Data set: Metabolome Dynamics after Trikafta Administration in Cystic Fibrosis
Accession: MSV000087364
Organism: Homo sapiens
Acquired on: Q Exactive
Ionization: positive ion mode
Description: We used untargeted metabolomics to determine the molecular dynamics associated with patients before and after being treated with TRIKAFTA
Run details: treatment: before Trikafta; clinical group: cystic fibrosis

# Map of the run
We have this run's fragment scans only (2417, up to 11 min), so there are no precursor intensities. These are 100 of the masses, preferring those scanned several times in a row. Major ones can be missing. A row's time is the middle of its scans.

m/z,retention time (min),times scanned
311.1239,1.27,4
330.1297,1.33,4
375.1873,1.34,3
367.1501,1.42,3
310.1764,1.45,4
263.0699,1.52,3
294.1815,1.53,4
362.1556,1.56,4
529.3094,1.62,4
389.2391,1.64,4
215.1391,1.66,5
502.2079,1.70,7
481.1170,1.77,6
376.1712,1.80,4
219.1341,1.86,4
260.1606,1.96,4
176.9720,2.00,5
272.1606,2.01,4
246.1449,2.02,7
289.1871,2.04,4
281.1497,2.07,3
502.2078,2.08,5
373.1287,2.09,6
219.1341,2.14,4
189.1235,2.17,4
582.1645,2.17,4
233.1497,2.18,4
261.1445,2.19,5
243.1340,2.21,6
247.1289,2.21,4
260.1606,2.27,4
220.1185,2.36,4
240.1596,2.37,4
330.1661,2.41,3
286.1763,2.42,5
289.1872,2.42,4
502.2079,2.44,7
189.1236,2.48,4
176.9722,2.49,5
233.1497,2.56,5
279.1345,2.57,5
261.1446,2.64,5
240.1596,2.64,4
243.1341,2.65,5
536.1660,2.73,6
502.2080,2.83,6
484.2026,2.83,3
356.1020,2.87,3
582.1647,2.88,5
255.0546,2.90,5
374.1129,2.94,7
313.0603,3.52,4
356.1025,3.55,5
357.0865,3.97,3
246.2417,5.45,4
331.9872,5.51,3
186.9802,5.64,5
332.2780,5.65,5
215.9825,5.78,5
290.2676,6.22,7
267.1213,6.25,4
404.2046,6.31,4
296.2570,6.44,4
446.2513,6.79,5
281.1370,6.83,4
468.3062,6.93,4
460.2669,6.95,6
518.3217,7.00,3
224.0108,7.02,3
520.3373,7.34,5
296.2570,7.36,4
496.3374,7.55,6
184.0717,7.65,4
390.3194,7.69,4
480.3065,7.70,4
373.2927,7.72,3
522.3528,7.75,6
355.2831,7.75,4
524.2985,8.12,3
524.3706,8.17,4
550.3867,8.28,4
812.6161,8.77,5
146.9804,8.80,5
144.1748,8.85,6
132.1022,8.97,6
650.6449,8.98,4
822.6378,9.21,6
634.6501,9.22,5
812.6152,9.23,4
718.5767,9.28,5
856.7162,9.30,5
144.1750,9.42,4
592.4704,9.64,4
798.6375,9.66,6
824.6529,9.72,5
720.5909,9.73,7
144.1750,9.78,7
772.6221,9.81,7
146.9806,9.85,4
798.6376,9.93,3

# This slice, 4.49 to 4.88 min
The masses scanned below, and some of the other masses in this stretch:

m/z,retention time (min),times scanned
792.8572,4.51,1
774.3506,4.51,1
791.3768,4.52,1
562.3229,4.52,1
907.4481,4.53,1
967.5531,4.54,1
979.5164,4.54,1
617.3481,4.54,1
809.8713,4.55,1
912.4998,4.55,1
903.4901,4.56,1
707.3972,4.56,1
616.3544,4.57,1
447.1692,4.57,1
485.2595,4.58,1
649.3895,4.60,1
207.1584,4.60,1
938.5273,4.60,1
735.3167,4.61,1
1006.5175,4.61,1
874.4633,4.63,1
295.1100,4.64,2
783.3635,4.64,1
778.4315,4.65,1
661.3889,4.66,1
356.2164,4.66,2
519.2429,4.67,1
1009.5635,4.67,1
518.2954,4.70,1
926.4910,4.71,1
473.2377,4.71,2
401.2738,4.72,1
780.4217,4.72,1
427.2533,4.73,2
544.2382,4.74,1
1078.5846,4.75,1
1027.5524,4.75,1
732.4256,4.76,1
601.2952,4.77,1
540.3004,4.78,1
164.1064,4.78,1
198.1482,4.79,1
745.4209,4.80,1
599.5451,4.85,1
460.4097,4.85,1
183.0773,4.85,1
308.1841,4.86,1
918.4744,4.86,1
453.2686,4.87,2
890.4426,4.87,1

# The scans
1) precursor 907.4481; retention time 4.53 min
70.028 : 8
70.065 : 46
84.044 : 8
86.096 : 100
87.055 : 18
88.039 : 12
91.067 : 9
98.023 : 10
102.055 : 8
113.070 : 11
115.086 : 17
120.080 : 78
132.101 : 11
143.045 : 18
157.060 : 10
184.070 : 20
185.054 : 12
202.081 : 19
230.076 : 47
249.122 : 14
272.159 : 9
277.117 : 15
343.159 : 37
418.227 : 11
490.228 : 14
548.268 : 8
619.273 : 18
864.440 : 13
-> C40H63N10O14+; most likely C40H62N10O14 as [M+H]+. No structure assigned.
Annotated peaks:
  m/z 157.060 C6H9N2O3+
  m/z 143.045 C5H7N2O3+
  m/z 132.101 C6H14NO2+
  m/z 120.080 C8H10N+
  m/z 115.086 C5H11N2O+
  m/z 113.070 C5H9N2O+
  m/z 102.055 C4H8NO2+
  m/z 98.023 C4H4NO2+
  m/z 88.039 C3H6NO2+
  m/z 87.055 C3H7N2O+
  m/z 86.096 C5H12N+
  m/z 84.044 C4H6NO+
  m/z 70.065 C4H8N+
  m/z 70.028 C3H4NO+

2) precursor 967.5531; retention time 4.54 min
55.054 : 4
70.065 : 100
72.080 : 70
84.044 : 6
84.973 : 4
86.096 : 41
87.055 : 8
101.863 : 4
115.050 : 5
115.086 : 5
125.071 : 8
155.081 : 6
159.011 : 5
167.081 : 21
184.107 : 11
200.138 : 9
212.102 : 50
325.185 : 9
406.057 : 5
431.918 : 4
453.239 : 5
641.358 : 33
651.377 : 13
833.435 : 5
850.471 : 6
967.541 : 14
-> Ion formula probably C43H75N12O13+.
Annotated peaks:
  m/z 167.081 C8H11N2O2+
  m/z 155.081 C7H11N2O2+
  m/z 125.071 C6H9N2O+
  m/z 115.086 C5H11N2O+
  m/z 115.050 C4H7N2O2+
  m/z 87.055 C3H7N2O+
  m/z 86.096 C5H12N+
  m/z 84.044 C4H6NO+
  m/z 72.080 C4H10N+
  m/z 70.065 C4H8N+
  m/z 55.054 C4H7+

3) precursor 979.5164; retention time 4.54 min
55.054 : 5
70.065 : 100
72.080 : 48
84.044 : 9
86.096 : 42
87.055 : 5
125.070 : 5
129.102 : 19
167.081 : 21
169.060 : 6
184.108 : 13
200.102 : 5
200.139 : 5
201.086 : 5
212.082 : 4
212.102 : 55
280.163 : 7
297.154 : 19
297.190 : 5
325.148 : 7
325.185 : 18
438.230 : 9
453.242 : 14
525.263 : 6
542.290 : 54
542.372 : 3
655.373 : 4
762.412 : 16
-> Small ions: 87.055 C3H7N2O+, 86.096 C5H12N+, 72.080 C4H10N+, 70.065 C4H8N+.

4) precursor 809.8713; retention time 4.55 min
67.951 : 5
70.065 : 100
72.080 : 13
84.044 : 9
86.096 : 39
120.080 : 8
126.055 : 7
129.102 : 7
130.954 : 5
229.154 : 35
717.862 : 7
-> Small ions: 86.096 C5H12N+, 84.044 C4H6NO+, 72.080 C4H10N+, 70.065 C4H8N+.

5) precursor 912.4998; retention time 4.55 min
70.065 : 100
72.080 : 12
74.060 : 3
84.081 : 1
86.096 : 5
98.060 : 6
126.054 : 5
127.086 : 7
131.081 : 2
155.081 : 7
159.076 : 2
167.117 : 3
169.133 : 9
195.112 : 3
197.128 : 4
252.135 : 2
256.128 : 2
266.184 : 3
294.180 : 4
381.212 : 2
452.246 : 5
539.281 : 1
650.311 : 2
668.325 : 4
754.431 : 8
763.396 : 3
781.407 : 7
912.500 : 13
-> C41H70N9O14+; most likely C41H69N9O14 as [M+H]+. No structure assigned. Likely class: Polypeptides.
Annotated peaks:
  m/z 912.500 C41H70N9O14+ precursor
  m/z 197.128 C10H17N2O2+
  m/z 169.133 C9H17N2O+
  m/z 155.081 C7H11N2O2+
  m/z 127.086 C6H11N2O+
  m/z 126.054 C6H8NO2+
  m/z 98.060 C5H8NO+
  m/z 86.096 C5H12N+
  m/z 72.080 C4H10N+
  m/z 70.065 C4H8N+

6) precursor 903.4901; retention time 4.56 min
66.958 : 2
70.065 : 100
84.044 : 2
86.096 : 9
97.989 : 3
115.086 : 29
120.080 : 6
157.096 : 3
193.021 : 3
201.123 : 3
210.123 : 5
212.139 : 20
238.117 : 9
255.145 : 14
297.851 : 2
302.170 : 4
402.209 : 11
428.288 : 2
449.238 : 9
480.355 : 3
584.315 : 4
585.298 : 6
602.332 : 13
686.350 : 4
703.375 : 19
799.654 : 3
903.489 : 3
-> Ion formula probably C42H67N10O12+.
Annotated peaks:
  m/z 903.489 C42H67N10O12+ precursor
  m/z 212.139 C10H18N3O2+
  m/z 120.080 C8H10N+
  m/z 115.086 C5H11N2O+
  m/z 86.096 C5H12N+
  m/z 70.065 C4H8N+

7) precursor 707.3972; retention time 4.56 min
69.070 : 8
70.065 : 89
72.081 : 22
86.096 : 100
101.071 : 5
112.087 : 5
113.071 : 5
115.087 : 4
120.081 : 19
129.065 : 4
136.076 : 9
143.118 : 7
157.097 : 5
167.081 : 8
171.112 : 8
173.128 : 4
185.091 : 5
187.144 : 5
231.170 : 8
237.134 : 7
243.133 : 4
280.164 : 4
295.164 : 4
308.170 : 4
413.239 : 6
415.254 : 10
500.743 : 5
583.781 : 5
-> Small ions: 120.081 C8H10N+, 101.071 C4H9N2O+, 86.096 C5H12N+, 72.081 C4H10N+, 70.065 C4H8N+, 69.070 C5H9+.

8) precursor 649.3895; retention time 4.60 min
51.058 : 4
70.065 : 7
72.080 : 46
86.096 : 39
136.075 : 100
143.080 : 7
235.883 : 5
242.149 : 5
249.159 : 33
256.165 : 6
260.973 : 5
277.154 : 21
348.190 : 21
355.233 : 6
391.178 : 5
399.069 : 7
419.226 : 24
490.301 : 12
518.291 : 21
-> [M+H]+ of C32H52N6O8; a weak lead is CC(C)CC(NC(=O)C(NC(=O)C(C)NC(=O)C(C)NC(=O)C(CC(C)C)NC(=O)C(N)Cc1ccc(O)cc1)C(C)C)C(=O)O or something close to it.
Annotated peaks:
  m/z 490.301 C25H40N5O5+
  m/z 391.178 C21H27O7+
  m/z 277.154 C15H21N2O3+
  m/z 256.165 C12H22N3O3+
  m/z 249.159 C14H21N2O2+
  m/z 242.149 C11H20N3O3+
  m/z 136.075 C8H10NO+
  m/z 86.096 C5H12N+
  m/z 72.080 C4H10N+
  m/z 70.065 C4H8N+
Ranked candidates for C32H52N6O8 [M+H]+:
  CC(C)CC(NC(=O)C(NC(=O)C(C)NC(=O)C(C)NC(=O)C(CC(C)C)NC(=O)C(N)Cc1ccc(O)cc1)C(C)C)C(=O)O: 0.27
  other: 0.73

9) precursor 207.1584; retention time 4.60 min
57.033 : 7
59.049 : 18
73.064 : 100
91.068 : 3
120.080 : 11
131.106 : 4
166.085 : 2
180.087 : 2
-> Ranked ion formulas (unconfirmed): C10H23O4+ 0.53. Top candidate: [M+H]+ of C10H22O4. Assuming C10H23O4+: peaks explained: 73.064 C4H9O+, 59.049 C3H7O+, 57.033 C3H5O+.

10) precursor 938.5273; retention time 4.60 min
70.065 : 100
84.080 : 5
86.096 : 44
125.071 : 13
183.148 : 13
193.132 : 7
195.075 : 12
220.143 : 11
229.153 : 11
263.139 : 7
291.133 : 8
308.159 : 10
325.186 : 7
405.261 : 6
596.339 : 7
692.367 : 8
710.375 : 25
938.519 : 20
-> Small ions: 86.096 C5H12N+, 84.080 C5H10N+, 70.065 C4H8N+.

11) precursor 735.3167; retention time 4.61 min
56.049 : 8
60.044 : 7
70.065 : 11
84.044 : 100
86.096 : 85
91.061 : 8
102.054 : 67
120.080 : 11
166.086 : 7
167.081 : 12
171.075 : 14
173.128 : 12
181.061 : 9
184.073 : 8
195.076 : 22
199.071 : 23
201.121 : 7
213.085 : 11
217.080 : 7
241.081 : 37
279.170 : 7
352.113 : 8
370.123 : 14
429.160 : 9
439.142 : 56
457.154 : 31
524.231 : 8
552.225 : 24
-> C33H47N6O13+; most likely C33H46N6O13 as [M+H]+. No structure assigned.
Annotated peaks:
  m/z 552.225 C30H34NO9+
  m/z 279.170 C15H23N2O3+
  m/z 195.076 C9H11N2O3+
  m/z 181.061 C8H9N2O3+
  m/z 173.128 C8H17N2O2+
  m/z 167.081 C8H11N2O2+
  m/z 166.086 C9H12NO2+
  m/z 120.080 C8H10N+
  m/z 102.054 C4H8NO2+
  m/z 86.096 C5H12N+
  m/z 84.044 C4H6NO+
  m/z 70.065 C4H8N+
  m/z 60.044 C2H6NO+
  m/z 56.049 C3H6N+
Ranked candidates for C33H46N6O13 [M+H]+:
  CC(C)CC(NC(=O)C(CO)NC(=O)C(CCC(=O)O)NC(=O)C(CCC(=O)O)NC(=O)C1CCC(=O)N1)C(=O)NC(Cc1ccccc1)C(=O)O (in silico): 0.15
  other: 0.85

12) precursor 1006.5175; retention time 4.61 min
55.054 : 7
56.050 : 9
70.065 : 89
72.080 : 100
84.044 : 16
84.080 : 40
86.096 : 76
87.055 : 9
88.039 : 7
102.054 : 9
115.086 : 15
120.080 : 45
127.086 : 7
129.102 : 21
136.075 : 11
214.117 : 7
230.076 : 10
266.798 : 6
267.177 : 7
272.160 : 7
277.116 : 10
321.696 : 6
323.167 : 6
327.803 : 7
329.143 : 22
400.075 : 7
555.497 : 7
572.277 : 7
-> Small ions: 115.086 C5H11N2O+, 102.054 C4H8NO2+, 88.039 C3H6NO2+, 87.055 C3H7N2O+, 86.096 C5H12N+, 84.080 C5H10N+, 72.080 C4H10N+, 70.065 C4H8N+, 56.050 C3H6N+, 55.054 C4H7+.

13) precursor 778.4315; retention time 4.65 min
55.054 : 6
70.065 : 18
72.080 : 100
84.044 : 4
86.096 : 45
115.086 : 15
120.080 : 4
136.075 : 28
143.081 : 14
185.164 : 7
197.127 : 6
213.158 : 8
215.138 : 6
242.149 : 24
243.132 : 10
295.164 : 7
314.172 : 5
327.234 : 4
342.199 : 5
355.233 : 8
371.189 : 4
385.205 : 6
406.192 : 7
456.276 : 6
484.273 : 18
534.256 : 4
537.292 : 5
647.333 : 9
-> Ion formula probably C37H60N7O11+.
Annotated peaks:
  m/z 647.333 C32H47N4O10+
  m/z 242.149 C11H20N3O3+
  m/z 215.138 C10H19N2O3+
  m/z 185.164 C10H21N2O+
  m/z 143.081 C6H11N2O2+
  m/z 136.075 C8H10NO+
  m/z 120.080 C8H10N+
  m/z 115.086 C5H11N2O+
  m/z 86.096 C5H12N+
  m/z 84.044 C4H6NO+
  m/z 72.080 C4H10N+
  m/z 70.065 C4H8N+
  m/z 55.054 C4H7+

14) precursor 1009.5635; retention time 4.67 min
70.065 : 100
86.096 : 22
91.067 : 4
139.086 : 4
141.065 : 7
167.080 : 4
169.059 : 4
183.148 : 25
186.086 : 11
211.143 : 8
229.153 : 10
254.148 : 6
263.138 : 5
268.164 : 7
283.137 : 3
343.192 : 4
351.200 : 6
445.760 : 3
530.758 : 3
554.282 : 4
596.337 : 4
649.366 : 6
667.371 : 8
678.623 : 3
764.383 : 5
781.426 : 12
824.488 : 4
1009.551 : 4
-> Small ions: 86.096 C5H12N+, 70.065 C4H8N+.

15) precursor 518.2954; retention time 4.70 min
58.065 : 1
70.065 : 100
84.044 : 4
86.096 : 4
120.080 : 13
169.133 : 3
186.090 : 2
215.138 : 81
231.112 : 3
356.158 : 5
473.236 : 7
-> Ion formula probably C26H40N5O6+.
Annotated peaks:
  m/z 473.236 C24H33N4O6+ (C2H7N lost)
  m/z 215.138 C10H19N2O3+
  m/z 120.080 C8H10N+
  m/z 86.096 C5H12N+
  m/z 70.065 C4H8N+

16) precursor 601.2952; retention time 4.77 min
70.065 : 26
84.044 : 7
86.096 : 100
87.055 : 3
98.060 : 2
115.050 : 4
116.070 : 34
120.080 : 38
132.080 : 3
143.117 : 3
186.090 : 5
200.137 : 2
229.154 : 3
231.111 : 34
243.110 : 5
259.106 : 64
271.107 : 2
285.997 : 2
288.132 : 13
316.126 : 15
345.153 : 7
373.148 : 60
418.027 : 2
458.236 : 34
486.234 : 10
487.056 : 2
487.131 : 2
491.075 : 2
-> Small ions: 116.070 C5H10NO2+, 86.096 C5H12N+, 70.065 C4H8N+.

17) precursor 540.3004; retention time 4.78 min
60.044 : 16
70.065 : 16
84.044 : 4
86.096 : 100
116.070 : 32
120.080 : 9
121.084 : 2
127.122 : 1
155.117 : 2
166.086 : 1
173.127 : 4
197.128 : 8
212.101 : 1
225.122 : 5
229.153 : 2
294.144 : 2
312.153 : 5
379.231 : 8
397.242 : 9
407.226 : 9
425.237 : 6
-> C25H42N5O8+; most likely C25H41N5O8 as [M+H]+. No structure assigned. Likely class: Polypeptides.
Annotated peaks:
  m/z 425.237 C20H33N4O6+
  m/z 407.226 C20H31N4O5+
  m/z 225.122 C11H17N2O3+
  m/z 197.128 C10H17N2O2+
  m/z 120.080 C8H10N+
  m/z 116.070 C5H10NO2+
  m/z 86.096 C5H12N+
  m/z 84.044 C4H6NO+
  m/z 70.065 C4H8N+
  m/z 60.044 C2H6NO+

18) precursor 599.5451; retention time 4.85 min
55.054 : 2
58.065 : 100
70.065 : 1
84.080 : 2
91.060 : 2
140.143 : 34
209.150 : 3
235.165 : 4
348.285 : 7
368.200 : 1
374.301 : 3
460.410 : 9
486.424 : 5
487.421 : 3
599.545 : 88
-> Ion formula probably C35H67N8+.
Annotated peaks:
  m/z 599.545 C35H67N8+ precursor
  m/z 486.424 C28H52N7+
  m/z 460.410 C26H50N7+
  m/z 348.285 C18H34N7+
  m/z 235.165 C11H19N6+
  m/z 140.143 C9H18N+
  m/z 58.065 C3H8N+
Ranked candidates for C35H66N8 [M+H]+:
  CC(C)(C)CC(C)(C)Nc1nc2nc(n1)N(C1CC(C)(C)NC(C)(C)C1)CCCCCCN2C1CC(C)(C)NC(C)(C)C1: 0.16
  Cc1nc(NC2CCCCC2)nc(N(CCCCCCN(C)C2CC(C)(C)NC(C)(C)C2)C2CC(C)(C)NC(C)(C)C2)n1: 0.10
  other: 0.74

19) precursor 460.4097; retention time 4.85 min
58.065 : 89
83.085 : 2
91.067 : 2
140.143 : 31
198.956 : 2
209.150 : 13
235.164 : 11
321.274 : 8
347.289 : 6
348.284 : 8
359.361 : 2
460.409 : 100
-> Small ions: 140.143 C9H18N+, 58.065 C3H8N+.

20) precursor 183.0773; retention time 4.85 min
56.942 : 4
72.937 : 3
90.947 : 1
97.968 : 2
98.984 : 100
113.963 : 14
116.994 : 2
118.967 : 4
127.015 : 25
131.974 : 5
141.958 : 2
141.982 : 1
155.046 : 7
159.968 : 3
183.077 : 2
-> Best structure, with high confidence: Triethyl phosphate, CCOP(=O)(OCC)OCC (C6H15O4P, [M+H]+).
Annotated peaks:
  m/z 183.077 C6H16O4P+ precursor
  m/z 155.046 C4H12O4P+ (C2H4 lost)
  m/z 127.015 C2H8O4P+ (C4H8 lost)
  m/z 98.984 H4O4P+ (C6H12 lost)
Ranked candidates for C6H15O4P [M+H]+:
  Triethyl phosphate, CCOP(=O)(OCC)OCC: 0.97
  other: 0.03

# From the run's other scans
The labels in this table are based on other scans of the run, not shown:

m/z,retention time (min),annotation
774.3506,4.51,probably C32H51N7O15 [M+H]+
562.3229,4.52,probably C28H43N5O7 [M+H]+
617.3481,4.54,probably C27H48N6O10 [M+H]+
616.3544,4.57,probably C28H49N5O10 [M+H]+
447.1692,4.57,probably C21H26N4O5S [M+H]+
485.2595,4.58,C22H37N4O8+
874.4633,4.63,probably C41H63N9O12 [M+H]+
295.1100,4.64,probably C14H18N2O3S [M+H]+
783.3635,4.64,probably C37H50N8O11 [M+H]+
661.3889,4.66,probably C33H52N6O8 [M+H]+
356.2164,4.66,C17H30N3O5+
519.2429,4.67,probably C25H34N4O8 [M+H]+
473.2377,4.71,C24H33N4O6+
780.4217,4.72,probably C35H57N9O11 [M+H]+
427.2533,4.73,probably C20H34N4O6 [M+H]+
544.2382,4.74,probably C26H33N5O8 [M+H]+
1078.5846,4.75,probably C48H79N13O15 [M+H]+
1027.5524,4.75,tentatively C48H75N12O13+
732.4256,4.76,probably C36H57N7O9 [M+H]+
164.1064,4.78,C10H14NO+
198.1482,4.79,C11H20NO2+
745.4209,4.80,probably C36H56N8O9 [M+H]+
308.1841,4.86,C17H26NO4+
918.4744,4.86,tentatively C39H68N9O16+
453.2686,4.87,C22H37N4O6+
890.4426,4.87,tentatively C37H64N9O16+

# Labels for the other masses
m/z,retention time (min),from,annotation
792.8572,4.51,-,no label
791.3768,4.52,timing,probably [M+NH4]+ of the molecule that gives 774.3506 (C32H51N7O15)
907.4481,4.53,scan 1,probably C40H62N10O14 [M+H]+
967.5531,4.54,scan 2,tentatively C43H75N12O13+
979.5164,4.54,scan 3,no label
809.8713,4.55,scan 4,no label
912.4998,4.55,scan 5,probably C41H69N9O14 [M+H]+
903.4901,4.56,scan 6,tentatively C42H67N10O12+
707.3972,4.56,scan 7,no label
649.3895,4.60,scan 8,"tentatively CC(C)CC(NC(=O)C(NC(=O)C(C)NC(=O)C(C)NC(=O)C(CC(C)C)NC(=O)C(N)Cc1ccc(O)cc1)C(C)C)C(=O)O or an isomer, C32H52N6O8 [M+H]+"
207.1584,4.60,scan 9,no label
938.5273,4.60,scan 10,no label
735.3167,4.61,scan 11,probably C33H46N6O13 [M+H]+
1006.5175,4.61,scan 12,no label
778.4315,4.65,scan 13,tentatively C37H60N7O11+
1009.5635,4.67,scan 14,no label
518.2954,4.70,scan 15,tentatively C26H40N5O6+
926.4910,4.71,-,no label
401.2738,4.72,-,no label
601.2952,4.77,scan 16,no label
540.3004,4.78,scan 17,probably C25H41N5O8 [M+H]+
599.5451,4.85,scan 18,tentatively C35H67N8+
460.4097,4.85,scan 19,no label
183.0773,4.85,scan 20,"Triethyl phosphate, C6H15O4P [M+H]+, usually a lab contaminant"

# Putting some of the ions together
- At 4.51 min, 2 masses probably come from one molecule, C32H51N7O15: 774.3506 [M+H]+ and 791.3768 [M+NH4]+.